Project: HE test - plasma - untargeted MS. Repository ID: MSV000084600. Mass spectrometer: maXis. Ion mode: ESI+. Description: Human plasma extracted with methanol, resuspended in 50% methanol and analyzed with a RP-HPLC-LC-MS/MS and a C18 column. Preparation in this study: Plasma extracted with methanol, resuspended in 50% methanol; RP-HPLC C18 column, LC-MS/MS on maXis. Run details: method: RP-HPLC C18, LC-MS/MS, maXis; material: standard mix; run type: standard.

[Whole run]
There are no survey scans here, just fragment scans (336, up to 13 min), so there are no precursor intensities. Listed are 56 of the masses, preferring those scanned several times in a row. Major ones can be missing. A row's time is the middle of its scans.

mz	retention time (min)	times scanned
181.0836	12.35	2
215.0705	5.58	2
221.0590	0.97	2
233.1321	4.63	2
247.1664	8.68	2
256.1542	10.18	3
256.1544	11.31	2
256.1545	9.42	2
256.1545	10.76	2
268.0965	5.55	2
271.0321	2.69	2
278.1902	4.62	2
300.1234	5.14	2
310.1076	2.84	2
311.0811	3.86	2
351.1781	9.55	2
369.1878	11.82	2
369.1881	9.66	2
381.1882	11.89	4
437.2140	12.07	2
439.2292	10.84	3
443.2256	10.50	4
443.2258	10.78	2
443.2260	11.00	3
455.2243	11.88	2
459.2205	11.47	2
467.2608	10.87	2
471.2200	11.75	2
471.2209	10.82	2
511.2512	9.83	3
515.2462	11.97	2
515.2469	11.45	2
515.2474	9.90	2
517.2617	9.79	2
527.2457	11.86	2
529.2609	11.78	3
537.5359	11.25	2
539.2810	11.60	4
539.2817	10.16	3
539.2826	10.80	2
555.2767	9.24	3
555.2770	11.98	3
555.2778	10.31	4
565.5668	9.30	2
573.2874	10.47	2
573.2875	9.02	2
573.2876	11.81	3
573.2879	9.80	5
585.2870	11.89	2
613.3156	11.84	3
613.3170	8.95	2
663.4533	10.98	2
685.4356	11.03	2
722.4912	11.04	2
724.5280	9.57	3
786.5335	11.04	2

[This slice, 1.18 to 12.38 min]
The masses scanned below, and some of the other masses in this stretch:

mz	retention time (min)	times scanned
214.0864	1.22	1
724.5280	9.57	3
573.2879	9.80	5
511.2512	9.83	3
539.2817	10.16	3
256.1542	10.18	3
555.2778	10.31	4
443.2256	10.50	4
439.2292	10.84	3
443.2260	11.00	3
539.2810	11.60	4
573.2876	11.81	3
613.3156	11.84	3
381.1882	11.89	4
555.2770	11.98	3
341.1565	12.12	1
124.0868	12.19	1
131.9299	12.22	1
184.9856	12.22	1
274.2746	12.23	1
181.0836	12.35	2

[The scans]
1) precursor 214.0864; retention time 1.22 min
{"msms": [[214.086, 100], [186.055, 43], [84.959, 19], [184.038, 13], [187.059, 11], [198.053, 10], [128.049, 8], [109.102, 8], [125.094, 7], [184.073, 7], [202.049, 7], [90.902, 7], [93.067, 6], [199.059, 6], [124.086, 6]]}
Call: Best ion formula, uncertain: C13H12NO2+.

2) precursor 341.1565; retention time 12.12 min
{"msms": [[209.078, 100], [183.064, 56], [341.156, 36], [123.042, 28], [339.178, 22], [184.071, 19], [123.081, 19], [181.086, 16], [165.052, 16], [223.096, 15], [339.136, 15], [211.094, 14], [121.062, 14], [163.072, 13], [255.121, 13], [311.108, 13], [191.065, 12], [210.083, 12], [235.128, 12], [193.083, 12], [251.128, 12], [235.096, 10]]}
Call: Formula: undetermined. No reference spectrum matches.

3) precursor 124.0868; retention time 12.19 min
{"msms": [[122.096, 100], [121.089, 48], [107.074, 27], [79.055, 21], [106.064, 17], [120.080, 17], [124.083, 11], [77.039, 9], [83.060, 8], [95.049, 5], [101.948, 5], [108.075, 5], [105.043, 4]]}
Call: Best ion formula, uncertain: C6H10N3+. This spectrum alone may not be enough to confirm it. Some main peaks are unassigned, so the spectrum may be mixed.

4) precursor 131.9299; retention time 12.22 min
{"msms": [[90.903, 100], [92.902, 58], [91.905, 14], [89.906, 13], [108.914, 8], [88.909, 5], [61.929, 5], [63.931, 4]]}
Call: Likely inorganic or metal-containing ion.

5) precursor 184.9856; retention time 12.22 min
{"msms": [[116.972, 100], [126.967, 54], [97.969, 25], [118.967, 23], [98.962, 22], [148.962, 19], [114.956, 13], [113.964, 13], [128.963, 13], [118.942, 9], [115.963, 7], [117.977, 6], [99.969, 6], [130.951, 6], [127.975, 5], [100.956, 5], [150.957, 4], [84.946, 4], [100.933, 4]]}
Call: Likely inorganic or metal-containing ion.

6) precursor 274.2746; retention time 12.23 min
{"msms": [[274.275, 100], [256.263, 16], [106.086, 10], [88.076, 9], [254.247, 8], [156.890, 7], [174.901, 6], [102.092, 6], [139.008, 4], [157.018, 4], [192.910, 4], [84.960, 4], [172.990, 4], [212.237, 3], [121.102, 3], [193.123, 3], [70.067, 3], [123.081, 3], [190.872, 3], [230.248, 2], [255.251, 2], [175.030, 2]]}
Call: Best ion formula, uncertain: C16H36NO2+.

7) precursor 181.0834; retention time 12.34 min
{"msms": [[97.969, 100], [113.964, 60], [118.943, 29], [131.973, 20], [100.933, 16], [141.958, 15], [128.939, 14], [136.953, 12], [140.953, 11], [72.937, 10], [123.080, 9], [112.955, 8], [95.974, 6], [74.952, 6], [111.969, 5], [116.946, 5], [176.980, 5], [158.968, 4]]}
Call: Likely inorganic or metal-containing ion.

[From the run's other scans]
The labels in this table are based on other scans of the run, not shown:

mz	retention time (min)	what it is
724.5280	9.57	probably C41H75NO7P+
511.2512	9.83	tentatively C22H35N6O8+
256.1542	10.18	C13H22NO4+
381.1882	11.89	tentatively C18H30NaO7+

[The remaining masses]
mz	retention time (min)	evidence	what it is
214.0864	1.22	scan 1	tentatively C13H12NO2+
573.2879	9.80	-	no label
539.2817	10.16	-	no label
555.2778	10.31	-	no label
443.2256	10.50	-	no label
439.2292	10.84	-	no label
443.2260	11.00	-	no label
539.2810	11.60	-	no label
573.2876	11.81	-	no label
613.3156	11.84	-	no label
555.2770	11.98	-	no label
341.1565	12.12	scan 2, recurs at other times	no label (perhaps background, or a peak's tail)
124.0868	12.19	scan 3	tentatively C6H10N3+ (the spectrum may be mixed)
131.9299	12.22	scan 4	probably an inorganic or metal-containing ion
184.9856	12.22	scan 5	probably an inorganic or metal-containing ion
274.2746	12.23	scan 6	tentatively C16H36NO2+
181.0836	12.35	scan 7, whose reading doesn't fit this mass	no label